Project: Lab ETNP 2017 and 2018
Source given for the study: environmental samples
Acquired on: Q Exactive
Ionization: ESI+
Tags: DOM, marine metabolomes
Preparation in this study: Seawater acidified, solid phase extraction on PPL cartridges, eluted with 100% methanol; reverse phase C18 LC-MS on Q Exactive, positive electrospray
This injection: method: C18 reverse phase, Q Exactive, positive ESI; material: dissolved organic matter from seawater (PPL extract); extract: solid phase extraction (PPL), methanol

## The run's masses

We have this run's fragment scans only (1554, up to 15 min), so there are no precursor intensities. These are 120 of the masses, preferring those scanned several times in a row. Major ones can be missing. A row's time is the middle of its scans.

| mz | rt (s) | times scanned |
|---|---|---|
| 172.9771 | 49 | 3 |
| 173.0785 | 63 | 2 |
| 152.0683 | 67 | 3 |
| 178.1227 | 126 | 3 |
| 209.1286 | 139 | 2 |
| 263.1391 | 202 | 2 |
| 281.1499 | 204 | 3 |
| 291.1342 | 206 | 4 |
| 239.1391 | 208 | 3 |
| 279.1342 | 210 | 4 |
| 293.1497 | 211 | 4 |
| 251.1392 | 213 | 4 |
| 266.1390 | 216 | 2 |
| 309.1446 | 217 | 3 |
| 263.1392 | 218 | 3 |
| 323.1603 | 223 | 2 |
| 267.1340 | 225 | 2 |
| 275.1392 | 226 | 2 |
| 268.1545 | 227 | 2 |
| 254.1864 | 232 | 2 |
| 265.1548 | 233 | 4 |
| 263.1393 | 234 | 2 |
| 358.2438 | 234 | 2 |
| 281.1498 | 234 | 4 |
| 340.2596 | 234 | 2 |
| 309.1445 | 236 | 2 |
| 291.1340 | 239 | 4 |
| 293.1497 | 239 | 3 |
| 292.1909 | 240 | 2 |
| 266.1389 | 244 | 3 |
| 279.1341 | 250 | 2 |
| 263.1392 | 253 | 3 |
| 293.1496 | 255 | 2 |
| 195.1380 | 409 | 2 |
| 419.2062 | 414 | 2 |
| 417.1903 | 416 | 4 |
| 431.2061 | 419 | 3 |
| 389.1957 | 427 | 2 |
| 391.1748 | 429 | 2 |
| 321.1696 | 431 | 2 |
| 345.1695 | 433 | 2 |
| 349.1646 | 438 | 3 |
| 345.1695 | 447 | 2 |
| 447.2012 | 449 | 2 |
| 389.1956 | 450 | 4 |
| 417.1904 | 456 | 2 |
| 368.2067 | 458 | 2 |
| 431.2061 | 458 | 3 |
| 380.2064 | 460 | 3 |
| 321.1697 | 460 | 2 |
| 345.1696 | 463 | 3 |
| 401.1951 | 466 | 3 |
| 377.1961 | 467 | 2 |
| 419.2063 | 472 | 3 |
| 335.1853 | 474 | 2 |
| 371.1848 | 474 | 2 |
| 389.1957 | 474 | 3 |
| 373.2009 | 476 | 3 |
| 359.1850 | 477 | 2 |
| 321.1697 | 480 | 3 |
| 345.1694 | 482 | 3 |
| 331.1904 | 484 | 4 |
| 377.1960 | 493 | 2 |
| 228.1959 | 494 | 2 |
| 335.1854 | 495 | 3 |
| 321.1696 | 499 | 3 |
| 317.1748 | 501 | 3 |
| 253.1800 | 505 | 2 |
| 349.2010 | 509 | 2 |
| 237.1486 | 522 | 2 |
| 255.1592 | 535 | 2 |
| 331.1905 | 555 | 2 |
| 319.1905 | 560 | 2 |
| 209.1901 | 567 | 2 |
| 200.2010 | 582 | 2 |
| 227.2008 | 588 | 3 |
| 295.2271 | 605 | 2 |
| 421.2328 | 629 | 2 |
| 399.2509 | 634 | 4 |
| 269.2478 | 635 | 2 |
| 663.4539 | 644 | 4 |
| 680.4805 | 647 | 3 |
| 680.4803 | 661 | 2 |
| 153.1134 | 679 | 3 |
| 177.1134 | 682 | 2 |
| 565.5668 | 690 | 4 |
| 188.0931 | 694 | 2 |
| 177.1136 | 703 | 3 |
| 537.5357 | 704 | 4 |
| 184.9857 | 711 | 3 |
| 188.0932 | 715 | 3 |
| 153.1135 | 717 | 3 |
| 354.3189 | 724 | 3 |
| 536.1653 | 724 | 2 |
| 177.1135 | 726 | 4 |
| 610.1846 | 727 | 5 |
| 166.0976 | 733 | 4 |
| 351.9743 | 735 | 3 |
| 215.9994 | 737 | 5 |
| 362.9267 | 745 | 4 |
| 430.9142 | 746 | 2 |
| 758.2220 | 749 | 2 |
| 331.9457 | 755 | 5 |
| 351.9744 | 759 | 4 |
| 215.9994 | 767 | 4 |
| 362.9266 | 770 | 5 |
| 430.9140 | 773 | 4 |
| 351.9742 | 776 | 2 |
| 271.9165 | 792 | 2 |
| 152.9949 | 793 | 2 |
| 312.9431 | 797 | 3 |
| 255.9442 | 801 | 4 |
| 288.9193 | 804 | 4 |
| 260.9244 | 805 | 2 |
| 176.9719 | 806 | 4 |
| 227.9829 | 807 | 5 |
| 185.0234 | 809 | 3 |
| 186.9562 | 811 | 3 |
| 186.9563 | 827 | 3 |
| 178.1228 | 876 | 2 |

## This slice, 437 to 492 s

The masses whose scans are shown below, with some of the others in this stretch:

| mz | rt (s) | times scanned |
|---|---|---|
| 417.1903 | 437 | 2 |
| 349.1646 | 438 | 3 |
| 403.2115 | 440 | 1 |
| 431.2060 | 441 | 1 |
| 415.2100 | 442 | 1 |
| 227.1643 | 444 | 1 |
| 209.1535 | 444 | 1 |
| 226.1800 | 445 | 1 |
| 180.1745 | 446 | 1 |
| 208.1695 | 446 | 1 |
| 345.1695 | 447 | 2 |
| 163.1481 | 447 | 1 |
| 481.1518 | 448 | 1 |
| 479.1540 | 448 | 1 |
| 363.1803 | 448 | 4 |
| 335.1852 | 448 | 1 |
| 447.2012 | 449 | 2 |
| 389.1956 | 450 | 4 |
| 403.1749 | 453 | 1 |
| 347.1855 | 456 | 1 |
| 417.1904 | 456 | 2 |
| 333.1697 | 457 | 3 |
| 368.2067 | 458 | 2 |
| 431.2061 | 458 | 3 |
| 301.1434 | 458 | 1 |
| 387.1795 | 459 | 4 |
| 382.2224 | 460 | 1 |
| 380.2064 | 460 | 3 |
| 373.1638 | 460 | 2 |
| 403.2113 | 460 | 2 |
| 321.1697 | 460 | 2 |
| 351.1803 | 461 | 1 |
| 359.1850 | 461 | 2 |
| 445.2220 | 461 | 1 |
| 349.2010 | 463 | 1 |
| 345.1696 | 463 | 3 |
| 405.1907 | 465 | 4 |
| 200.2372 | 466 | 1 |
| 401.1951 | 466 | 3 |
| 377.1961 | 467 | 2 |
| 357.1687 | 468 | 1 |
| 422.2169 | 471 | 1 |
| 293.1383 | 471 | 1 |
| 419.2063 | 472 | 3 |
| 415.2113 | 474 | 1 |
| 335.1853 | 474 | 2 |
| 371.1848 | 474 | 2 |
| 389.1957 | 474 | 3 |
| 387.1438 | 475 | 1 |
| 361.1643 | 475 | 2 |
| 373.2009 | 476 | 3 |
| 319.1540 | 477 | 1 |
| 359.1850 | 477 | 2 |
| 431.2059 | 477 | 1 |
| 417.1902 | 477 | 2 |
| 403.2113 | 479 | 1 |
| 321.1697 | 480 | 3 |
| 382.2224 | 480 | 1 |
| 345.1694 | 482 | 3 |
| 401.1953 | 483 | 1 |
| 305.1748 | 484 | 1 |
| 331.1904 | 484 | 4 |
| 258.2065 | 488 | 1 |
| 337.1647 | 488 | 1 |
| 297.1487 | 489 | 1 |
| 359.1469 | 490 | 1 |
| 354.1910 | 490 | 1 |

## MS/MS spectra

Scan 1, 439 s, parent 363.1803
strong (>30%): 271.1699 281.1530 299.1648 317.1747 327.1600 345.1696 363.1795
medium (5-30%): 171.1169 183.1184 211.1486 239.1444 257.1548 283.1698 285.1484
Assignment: Likely formula C20H26O6 ([M+H]+, ion C20H27O6+).
Peak assignments:
  363.1795 C20H27O6+ (precursor)
  345.1696 C20H25O5+
  327.1600 C20H23O4+
  317.1747 C19H25O4+
  299.1648 C19H23O3+
  285.1484 C18H21O3+
  283.1698 C19H23O2+
  281.1530 C19H21O2+
  271.1699 C18H23O2+
  257.1548 C17H21O2+
  211.1486 C16H19+
  171.1169 C13H15+

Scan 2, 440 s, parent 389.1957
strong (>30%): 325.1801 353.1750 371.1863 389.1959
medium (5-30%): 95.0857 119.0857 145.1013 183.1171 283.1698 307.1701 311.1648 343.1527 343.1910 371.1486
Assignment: Ion formula C22H29O6+; adduct and structure open.
Peak assignments:
  389.1959 C22H29O6+ (precursor)
  371.1863 C22H27O5+
  353.1750 C22H25O4+
  343.1910 C21H27O4+
  325.1801 C21H25O3+
  311.1648 C20H23O3+
  307.1701 C21H23O2+
  283.1698 C19H23O2+
  183.1171 C14H15+
  145.1013 C11H13+
  119.0857 C9H11+
  95.0857 C7H11+

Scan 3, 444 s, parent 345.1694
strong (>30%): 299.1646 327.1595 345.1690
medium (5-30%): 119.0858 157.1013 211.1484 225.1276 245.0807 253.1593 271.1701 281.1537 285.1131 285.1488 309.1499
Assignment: Ion formula C20H25O5+; adduct and structure open.
Peak assignments:
  345.1690 C20H25O5+ (precursor)
  327.1595 C20H23O4+
  309.1499 C20H21O3+
  299.1646 C19H23O3+
  285.1488 C18H21O3+
  285.1131 C17H17O4+
  281.1537 C19H21O2+
  271.1701 C18H23O2+
  253.1593 C18H21O+
  245.0807 C14H13O4+
  225.1276 C16H17O+
  211.1484 C16H19+
  157.1013 C12H13+
  119.0858 C9H11+

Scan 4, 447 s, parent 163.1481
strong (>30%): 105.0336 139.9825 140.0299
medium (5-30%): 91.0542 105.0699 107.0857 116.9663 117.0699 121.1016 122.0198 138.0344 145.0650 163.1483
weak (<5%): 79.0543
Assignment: Ion formula C12H19+; adduct and structure open. A better scan would help confirm this. Much of the strong signal is not assigned to this ion.

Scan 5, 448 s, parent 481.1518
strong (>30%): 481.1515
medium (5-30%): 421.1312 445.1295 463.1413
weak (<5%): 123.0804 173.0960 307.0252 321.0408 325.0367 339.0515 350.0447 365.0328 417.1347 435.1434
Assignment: Losses from the precursor: H2O to 463.1413, 2 H2O to 445.1295, C2H4O2 to 421.1312, CH2O2 + H2O to 417.1347. Small ions: 123.0804 C8H11O+. Formula candidates: C27H21N4O5+, score 0.30. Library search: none.

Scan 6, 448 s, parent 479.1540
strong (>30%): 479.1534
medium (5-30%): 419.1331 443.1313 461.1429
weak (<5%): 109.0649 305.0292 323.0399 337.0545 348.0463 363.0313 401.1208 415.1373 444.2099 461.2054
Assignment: Losses from the precursor: H2O to 461.1429, C2H4O2 to 419.1331, CH2O2 + H2O to 415.1373. Small ions: 109.0649 C7H9O+. Formula candidates: C21H28NaO11+, score 0.38; C22H24N4NaO7+, score 0.11. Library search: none.

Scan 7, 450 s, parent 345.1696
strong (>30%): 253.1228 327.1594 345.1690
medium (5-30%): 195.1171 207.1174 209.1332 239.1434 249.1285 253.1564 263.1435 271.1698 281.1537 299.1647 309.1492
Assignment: Ion formula C20H25O5+; adduct and structure open.
Peak assignments:
  345.1690 C20H25O5+ (precursor)
  327.1594 C20H23O4+
  309.1492 C20H21O3+
  299.1647 C19H23O3+
  281.1537 C19H21O2+
  271.1698 C18H23O2+
  263.1435 C19H19O+
  253.1228 C17H17O2+
  249.1285 C18H17O+
  239.1434 C17H19O+
  209.1332 C16H17+
  207.1174 C16H15+
  195.1171 C15H15+

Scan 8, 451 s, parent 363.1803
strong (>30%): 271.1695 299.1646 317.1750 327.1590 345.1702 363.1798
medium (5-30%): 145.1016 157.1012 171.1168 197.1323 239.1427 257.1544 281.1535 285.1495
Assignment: Ion formula C20H27O6+; adduct and structure open.
Peak assignments:
  363.1798 C20H27O6+ (precursor)
  345.1702 C20H25O5+
  327.1590 C20H23O4+
  317.1750 C19H25O4+
  299.1646 C19H23O3+
  285.1495 C18H21O3+
  281.1535 C19H21O2+
  271.1695 C18H23O2+
  257.1544 C17H21O2+
  239.1427 C17H19O+
  197.1323 C15H17+
  171.1168 C13H15+
  157.1012 C12H13+
  145.1016 C11H13+

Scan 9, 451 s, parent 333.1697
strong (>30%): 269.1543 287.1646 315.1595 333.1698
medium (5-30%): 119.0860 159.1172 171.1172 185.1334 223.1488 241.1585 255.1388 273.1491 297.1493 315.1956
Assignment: Ion formula C19H25O5+; adduct and structure open.
Peak assignments:
  333.1698 C19H25O5+ (precursor)
  315.1595 C19H23O4+
  297.1493 C19H21O3+
  287.1646 C18H23O3+
  273.1491 C17H21O3+
  269.1543 C18H21O2+
  255.1388 C17H19O2+
  241.1585 C17H21O+
  223.1488 C17H19+
  185.1334 C14H17+
  171.1172 C13H15+
  159.1172 C12H15+
  119.0860 C9H11+

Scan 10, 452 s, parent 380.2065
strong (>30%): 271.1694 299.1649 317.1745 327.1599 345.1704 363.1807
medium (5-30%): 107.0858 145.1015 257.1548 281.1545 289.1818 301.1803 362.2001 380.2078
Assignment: Likely formula C20H26O6 ([M+NH4]+, ion C20H30NO6+).
Peak assignments:
  380.2078 C20H30NO6+ (precursor)
  363.1807 C20H27O6+
  345.1704 C20H25O5+
  327.1599 C20H23O4+
  317.1745 C19H25O4+
  301.1803 C19H25O3+
  299.1649 C19H23O3+
  281.1545 C19H21O2+
  271.1694 C18H23O2+
  257.1548 C17H21O2+
  145.1015 C11H13+
  107.0858 C8H11+

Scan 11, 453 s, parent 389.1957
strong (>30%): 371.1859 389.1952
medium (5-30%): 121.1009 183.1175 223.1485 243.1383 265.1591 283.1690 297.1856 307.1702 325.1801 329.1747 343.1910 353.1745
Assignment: Ion formula C22H29O6+; adduct and structure open.
Peak assignments:
  389.1952 C22H29O6+ (precursor)
  371.1859 C22H27O5+
  353.1745 C22H25O4+
  343.1910 C21H27O4+
  329.1747 C20H25O4+
  325.1801 C21H25O3+
  307.1702 C21H23O2+
  297.1856 C20H25O2+
  283.1690 C19H23O2+
  265.1591 C19H21O+
  243.1383 C16H19O2+
  223.1485 C17H19+
  183.1175 C14H15+
  121.1009 C9H13+

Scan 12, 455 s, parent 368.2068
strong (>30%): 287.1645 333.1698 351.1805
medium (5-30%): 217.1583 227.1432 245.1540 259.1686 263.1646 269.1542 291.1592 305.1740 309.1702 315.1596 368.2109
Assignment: Likely formula C19H26O6 ([M+NH4]+, ion C19H30NO6+). A better scan would help confirm this.
Peak assignments:
  368.2109 C19H30NO6+ (precursor)
  351.1805 C19H27O6+
  333.1698 C19H25O5+
  315.1596 C19H23O4+
  309.1702 C17H25O5+
  305.1740 C18H25O4+
  291.1592 C17H23O4+
  287.1645 C18H23O3+
  269.1542 C18H21O2+
  263.1646 C16H23O3+
  259.1686 C17H23O2+
  245.1540 C16H21O2+
  227.1432 C16H19O+
  217.1583 C15H21O+

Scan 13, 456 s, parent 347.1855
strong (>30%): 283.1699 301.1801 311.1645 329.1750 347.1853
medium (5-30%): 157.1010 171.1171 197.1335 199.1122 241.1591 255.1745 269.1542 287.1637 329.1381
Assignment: Ion formula C20H27O5+; adduct and structure open.
Peak assignments:
  347.1853 C20H27O5+ (precursor)
  329.1750 C20H25O4+
  311.1645 C20H23O3+
  301.1801 C19H25O3+
  287.1637 C18H23O3+
  283.1699 C19H23O2+
  269.1542 C18H21O2+
  255.1745 C18H23O+
  241.1591 C17H21O+
  199.1122 C14H15O+
  197.1335 C15H17+
  171.1171 C13H15+
  157.1010 C12H13+

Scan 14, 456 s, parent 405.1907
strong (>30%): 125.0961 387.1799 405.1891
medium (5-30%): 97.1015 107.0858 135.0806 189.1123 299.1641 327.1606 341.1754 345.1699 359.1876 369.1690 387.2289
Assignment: Likely formula C22H28O7 ([M+H]+, ion C22H29O7+).
Peak assignments:
  405.1891 C22H29O7+ (precursor)
  387.1799 C22H27O6+
  369.1690 C22H25O5+
  345.1699 C20H25O5+
  341.1754 C21H25O4+
  327.1606 C20H23O4+
  299.1641 C19H23O3+
  189.1123 C9H17O4+
  135.0806 C9H11O+
  125.0961 C8H13O+
  107.0858 C8H11+
  97.1015 C7H13+

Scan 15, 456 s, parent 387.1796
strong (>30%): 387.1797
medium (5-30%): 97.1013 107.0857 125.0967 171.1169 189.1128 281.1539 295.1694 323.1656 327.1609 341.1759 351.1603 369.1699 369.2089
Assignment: Ion formula probably C22H27O6+.
Peak assignments:
  387.1797 C22H27O6+ (precursor)
  369.1699 C22H25O5+
  351.1603 C22H23O4+
  341.1759 C21H25O4+
  323.1656 C21H23O3+
  295.1694 C20H23O2+
  281.1539 C19H21O2+
  189.1128 C9H17O4+
  171.1169 C13H15+
  125.0967 C8H13O+
  107.0857 C8H11+
  97.1013 C7H13+

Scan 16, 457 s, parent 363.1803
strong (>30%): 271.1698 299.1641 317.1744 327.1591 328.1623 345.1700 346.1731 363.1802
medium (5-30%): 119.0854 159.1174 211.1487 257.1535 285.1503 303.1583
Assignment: Ion formula C20H27O6+; adduct and structure open.
Peak assignments:
  363.1802 C20H27O6+ (precursor)
  345.1700 C20H25O5+
  327.1591 C20H23O4+
  317.1744 C19H25O4+
  303.1583 C18H23O4+
  299.1641 C19H23O3+
  271.1698 C18H23O2+
  257.1535 C17H21O2+
  211.1487 C16H19+
  159.1174 C12H15+
  119.0854 C9H11+

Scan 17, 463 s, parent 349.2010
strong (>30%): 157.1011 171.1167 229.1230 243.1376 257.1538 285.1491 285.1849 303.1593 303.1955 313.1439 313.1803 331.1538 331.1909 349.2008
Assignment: Likely formula C20H28O5 ([M+H]+, ion C20H29O5+).
Peak assignments:
  349.2008 C20H29O5+ (precursor)
  331.1909 C20H27O4+
  313.1803 C20H25O3+
  303.1955 C19H27O3+
  303.1593 C18H23O4+
  285.1849 C19H25O2+
  285.1491 C18H21O3+
  257.1538 C17H21O2+
  243.1376 C16H19O2+
  229.1230 C15H17O2+
  171.1167 C13H15+
  157.1011 C12H13+

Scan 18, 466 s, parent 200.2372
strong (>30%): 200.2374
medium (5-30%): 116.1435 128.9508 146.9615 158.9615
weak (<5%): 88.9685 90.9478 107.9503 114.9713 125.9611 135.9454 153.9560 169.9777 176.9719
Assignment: Ion formula probably C13H30N+. The call may need more than this one scan.

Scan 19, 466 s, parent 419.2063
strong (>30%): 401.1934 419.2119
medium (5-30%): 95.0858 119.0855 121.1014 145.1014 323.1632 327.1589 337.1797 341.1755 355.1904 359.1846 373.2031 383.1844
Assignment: Losses from the precursor: 2 H2O to 383.1844, C2H4O2 to 359.1846, CH2O2 + H2O to 355.1904. Small ions: 145.1014 C11H13+, 121.1014 C9H13+, 119.0855 C9H11+, 95.0858 C7H11+. Formula: undetermined. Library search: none.

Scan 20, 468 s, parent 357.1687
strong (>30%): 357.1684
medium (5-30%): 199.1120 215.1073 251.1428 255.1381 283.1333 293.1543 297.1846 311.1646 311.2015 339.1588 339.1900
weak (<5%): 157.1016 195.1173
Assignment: Ion formula probably C21H25O5+. Another ion of the same compound would help confirm this.
Peak assignments:
  357.1684 C21H25O5+ (precursor)
  339.1588 C21H23O4+
  311.1646 C20H23O3+
  293.1543 C20H21O2+
  283.1333 C18H19O3+
  255.1381 C17H19O2+
  251.1428 C18H19O+
  215.1073 C14H15O2+
  199.1120 C14H15O+
  195.1173 C15H15+
  157.1016 C12H13+

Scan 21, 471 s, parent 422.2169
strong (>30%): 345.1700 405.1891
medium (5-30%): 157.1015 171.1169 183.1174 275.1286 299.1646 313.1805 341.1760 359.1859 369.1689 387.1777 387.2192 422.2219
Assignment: Likely formula C22H28O7 ([M+NH4]+, ion C22H32NO7+).
Peak assignments:
  422.2219 C22H32NO7+ (precursor)
  369.1689 C22H25O5+
  359.1859 C21H27O5+
  345.1700 C20H25O5+
  341.1760 C21H25O4+
  313.1805 C20H25O3+
  299.1646 C19H23O3+
  275.1286 C16H19O4+
  183.1174 C14H15+
  171.1169 C13H15+
  157.1015 C12H13+

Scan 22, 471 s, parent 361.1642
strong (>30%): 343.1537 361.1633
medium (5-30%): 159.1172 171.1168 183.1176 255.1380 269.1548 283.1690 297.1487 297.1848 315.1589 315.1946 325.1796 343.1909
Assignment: Likely formula C20H24O6 ([M+H]+, ion C20H25O6+).
Peak assignments:
  361.1633 C20H25O6+ (precursor)
  343.1537 C20H23O5+
  315.1589 C19H23O4+
  297.1487 C19H21O3+
  283.1690 C19H23O2+
  269.1548 C18H21O2+
  255.1380 C17H19O2+
  183.1176 C14H15+
  171.1168 C13H15+
  159.1172 C12H15+

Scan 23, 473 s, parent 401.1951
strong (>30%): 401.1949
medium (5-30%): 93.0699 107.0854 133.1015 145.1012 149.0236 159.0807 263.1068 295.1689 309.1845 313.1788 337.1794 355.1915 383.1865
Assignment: Likely formula C23H28O6 ([M+H]+, ion C23H29O6+). A better scan would help confirm this.
Structure candidates for C23H28O6 [M+H]+, most likely first:
  CC12CCC(=O)C=C1CC(C(=O)O)C1C3CCC4(CCC(=O)O4)C3(C)CC3OC312 (26%)
  CC12CC3OC34C(C3CC5(CC(=O)CCC54C)OC3=O)C1CCC21CCC(=O)O1 (5%)
  CC12CCC(=O)C=C1CC(C(=O)O)C1C2C(=O)CC2(C)C1CCC21CCC(=O)O1 (4%)
  CC12CCC(=O)C=C1C(O)C1C(=O)OC23CCC2(C)C(CCC24CCC(=O)O4)C13 (3%)
  none of these (62%)
Peak assignments:
  401.1949 C23H29O6+ (precursor)
  383.1865 C23H27O5+
  355.1915 C22H27O4+
  337.1794 C22H25O3+
  313.1788 C20H25O3+
  309.1845 C21H25O2+
  295.1689 C20H23O2+
  159.0807 C11H11O+
  149.0236 C8H5O3+
  145.1012 C11H13+
  133.1015 C10H13+
  107.0854 C8H11+
  93.0699 C7H9+

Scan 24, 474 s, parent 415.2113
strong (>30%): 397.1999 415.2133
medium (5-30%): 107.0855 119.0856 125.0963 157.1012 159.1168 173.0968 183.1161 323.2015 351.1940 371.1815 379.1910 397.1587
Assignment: Tentatively Eplerenone, COC(=O)C1CC2=CC(=O)CCC2(C)C23OC2CC2(C)C(CCC24CCC(=O)O4)C13 (C24H30O6, [M+H]+).
Structure candidates for C24H30O6 [M+H]+, most likely first:
  Eplerenone, COC(=O)C1CC2=CC(=O)CCC2(C)C23OC2CC2(C)C(CCC24CCC(=O)O4)C13 (61%)
  COC(=O)C1CC2=CC(=O)CCC2(C)C2C3OC3C3(C)C(CCC34CCC(=O)O4)C12 (10%)
  CC1=C2CC(=O)OC(C)(C)C2=CCC2(C)C3=C(COC3=O)C(C)(C(=O)C(C)O)CC12 (4%)
  none of these (25%)
Peak assignments:
  415.2133 C24H31O6+ (precursor)
  397.1999 C24H29O5+
  379.1910 C24H27O4+
  323.2015 C22H27O2+
  183.1161 C14H15+
  173.0968 C12H13O+
  159.1168 C12H15+
  157.1012 C12H13+
  125.0963 C8H13O+
  119.0856 C9H11+
  107.0855 C8H11+

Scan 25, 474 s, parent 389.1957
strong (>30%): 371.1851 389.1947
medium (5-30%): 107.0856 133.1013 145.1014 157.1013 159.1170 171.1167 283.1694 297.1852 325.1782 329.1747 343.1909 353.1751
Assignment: Likely formula C22H28O6 ([M+H]+, ion C22H29O6+).
Peak assignments:
  389.1947 C22H29O6+ (precursor)
  371.1851 C22H27O5+
  353.1751 C22H25O4+
  343.1909 C21H27O4+
  329.1747 C20H25O4+
  297.1852 C20H25O2+
  283.1694 C19H23O2+
  171.1167 C13H15+
  159.1170 C12H15+
  157.1013 C12H13+
  145.1014 C11H13+
  133.1013 C10H13+
  107.0856 C8H11+

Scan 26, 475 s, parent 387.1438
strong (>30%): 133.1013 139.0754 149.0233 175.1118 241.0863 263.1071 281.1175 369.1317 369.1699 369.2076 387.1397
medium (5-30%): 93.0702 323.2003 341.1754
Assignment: Ion formula probably C21H23O7+. Possibly formed in the source.
Peak assignments:
  387.1397 C21H23O7+ (precursor)
  281.1175 C18H17O3+
  263.1071 C18H15O2+
  241.0863 C15H13O3+
  175.1118 C12H15O+
  149.0233 C8H5O3+
  139.0754 C8H11O2+
  133.1013 C10H13+
  93.0702 C7H9+

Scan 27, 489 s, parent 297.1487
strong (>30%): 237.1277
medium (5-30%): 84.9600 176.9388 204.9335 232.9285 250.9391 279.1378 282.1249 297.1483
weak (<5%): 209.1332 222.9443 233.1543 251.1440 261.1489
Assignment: Likely formula C19H20O3 ([M+H]+, ion C19H21O3+).
Peak assignments:
  297.1483 C19H21O3+ (precursor)
  279.1378 C19H19O2+
  251.1440 C18H19O+
  237.1277 C17H17O+
  209.1332 C16H17+

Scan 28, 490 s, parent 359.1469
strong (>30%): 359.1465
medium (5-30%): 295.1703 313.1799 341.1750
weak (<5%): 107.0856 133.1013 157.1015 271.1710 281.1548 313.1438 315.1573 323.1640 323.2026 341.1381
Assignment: Ion formula probably C18H24NaO6+.

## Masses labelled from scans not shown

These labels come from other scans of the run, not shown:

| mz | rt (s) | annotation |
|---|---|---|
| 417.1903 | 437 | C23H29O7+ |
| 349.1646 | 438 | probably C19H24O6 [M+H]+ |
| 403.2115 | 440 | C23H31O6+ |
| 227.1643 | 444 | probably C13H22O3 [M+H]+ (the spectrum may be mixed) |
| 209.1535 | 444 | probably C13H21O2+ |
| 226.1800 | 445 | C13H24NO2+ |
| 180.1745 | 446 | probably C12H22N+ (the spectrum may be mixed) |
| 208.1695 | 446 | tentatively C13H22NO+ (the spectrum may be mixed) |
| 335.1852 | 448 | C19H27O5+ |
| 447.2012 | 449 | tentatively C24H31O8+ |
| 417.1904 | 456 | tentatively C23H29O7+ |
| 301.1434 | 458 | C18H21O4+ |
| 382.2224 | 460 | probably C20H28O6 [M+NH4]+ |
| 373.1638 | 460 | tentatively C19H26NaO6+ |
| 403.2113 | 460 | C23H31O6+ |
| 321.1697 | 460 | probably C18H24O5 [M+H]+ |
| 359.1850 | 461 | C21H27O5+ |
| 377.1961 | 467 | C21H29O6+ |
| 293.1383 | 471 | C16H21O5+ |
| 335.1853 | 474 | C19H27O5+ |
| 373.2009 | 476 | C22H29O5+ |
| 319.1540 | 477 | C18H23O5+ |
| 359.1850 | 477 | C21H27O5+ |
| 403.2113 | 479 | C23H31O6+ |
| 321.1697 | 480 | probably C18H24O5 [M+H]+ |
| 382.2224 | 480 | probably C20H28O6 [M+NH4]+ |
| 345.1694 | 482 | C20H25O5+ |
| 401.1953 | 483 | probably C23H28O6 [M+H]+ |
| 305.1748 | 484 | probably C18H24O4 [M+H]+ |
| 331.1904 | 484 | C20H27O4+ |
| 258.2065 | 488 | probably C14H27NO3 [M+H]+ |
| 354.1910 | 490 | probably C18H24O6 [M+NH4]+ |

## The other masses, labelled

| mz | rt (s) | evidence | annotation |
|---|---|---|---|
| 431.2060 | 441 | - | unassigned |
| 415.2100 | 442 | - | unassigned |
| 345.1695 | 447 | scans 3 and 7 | C20H25O5+ |
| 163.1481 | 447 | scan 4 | probably C12H19+ (the spectrum may be mixed) |
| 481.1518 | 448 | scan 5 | unassigned |
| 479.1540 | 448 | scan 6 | unassigned |
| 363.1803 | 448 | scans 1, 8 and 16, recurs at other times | probably C20H26O6 [M+H]+ (perhaps background, or a peak's tail) |
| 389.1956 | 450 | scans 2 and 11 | C22H29O6+ |
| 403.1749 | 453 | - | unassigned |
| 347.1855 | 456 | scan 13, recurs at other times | C20H27O5+ (perhaps background, or a peak's tail) |
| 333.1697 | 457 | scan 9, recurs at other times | C19H25O5+ (perhaps background, or a peak's tail) |
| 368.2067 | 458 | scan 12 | probably C19H26O6 [M+NH4]+ |
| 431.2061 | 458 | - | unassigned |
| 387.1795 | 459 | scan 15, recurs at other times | tentatively C22H27O6+ (perhaps background, or a peak's tail) |
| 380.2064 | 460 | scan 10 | probably C20H26O6 [M+NH4]+ |
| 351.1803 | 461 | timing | probably [M+H]+ of the molecule that gives 368.2067 (C19H26O6) |
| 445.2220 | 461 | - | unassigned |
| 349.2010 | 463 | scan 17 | probably C20H28O5 [M+H]+ |
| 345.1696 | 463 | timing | probably [M+H-H2O]+ of the molecule that gives 380.2064 (C20H26O6) |
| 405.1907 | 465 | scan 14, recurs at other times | probably C22H28O7 [M+H]+ (perhaps background, or a peak's tail) |
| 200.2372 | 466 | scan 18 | tentatively C13H30N+ |
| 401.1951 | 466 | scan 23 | probably C23H28O6 [M+H]+ |
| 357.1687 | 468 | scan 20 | tentatively C21H25O5+ |
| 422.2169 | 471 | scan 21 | probably C22H28O7 [M+NH4]+ |
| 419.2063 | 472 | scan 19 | unassigned |
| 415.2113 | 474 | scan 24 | tentatively Eplerenone, C24H30O6 [M+H]+ |
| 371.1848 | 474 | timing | probably [M+H-H2O]+ of the molecule that gives 389.1957 (C22H28O6) |
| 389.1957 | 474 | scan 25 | probably C22H28O6 [M+H]+ |
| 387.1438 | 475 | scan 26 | tentatively C21H23O7+ |
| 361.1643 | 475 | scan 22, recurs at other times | probably C20H24O6 [M+H]+ (perhaps background, or a peak's tail) |
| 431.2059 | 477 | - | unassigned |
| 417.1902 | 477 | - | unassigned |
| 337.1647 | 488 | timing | probably [M+H]+ of the molecule that gives 354.1910 (C18H24O6) |
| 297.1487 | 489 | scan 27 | probably C19H20O3 [M+H]+ |
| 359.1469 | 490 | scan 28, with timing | probably [M+Na]+ of the molecule that gives 354.1910 (C18H24O6) |

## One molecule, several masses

- At 458 s, 2 masses probably come from one molecule, C19H26O6: 368.2067 [M+NH4]+ and 351.1803 [M+H]+.
- At 460 s, 2 masses probably come from one molecule, C20H26O6: 380.2064 [M+NH4]+ and 345.1696 [M+H-H2O]+.
- At 474 s, 2 masses probably come from one molecule, C22H28O6: 389.1957 [M+H]+ and 371.1848 [M+H-H2O]+.
- At 490 s, 3 masses probably come from one molecule, C18H24O6: 354.1910 [M+NH4]+, 337.1647 [M+H]+ and 359.1469 [M+Na]+.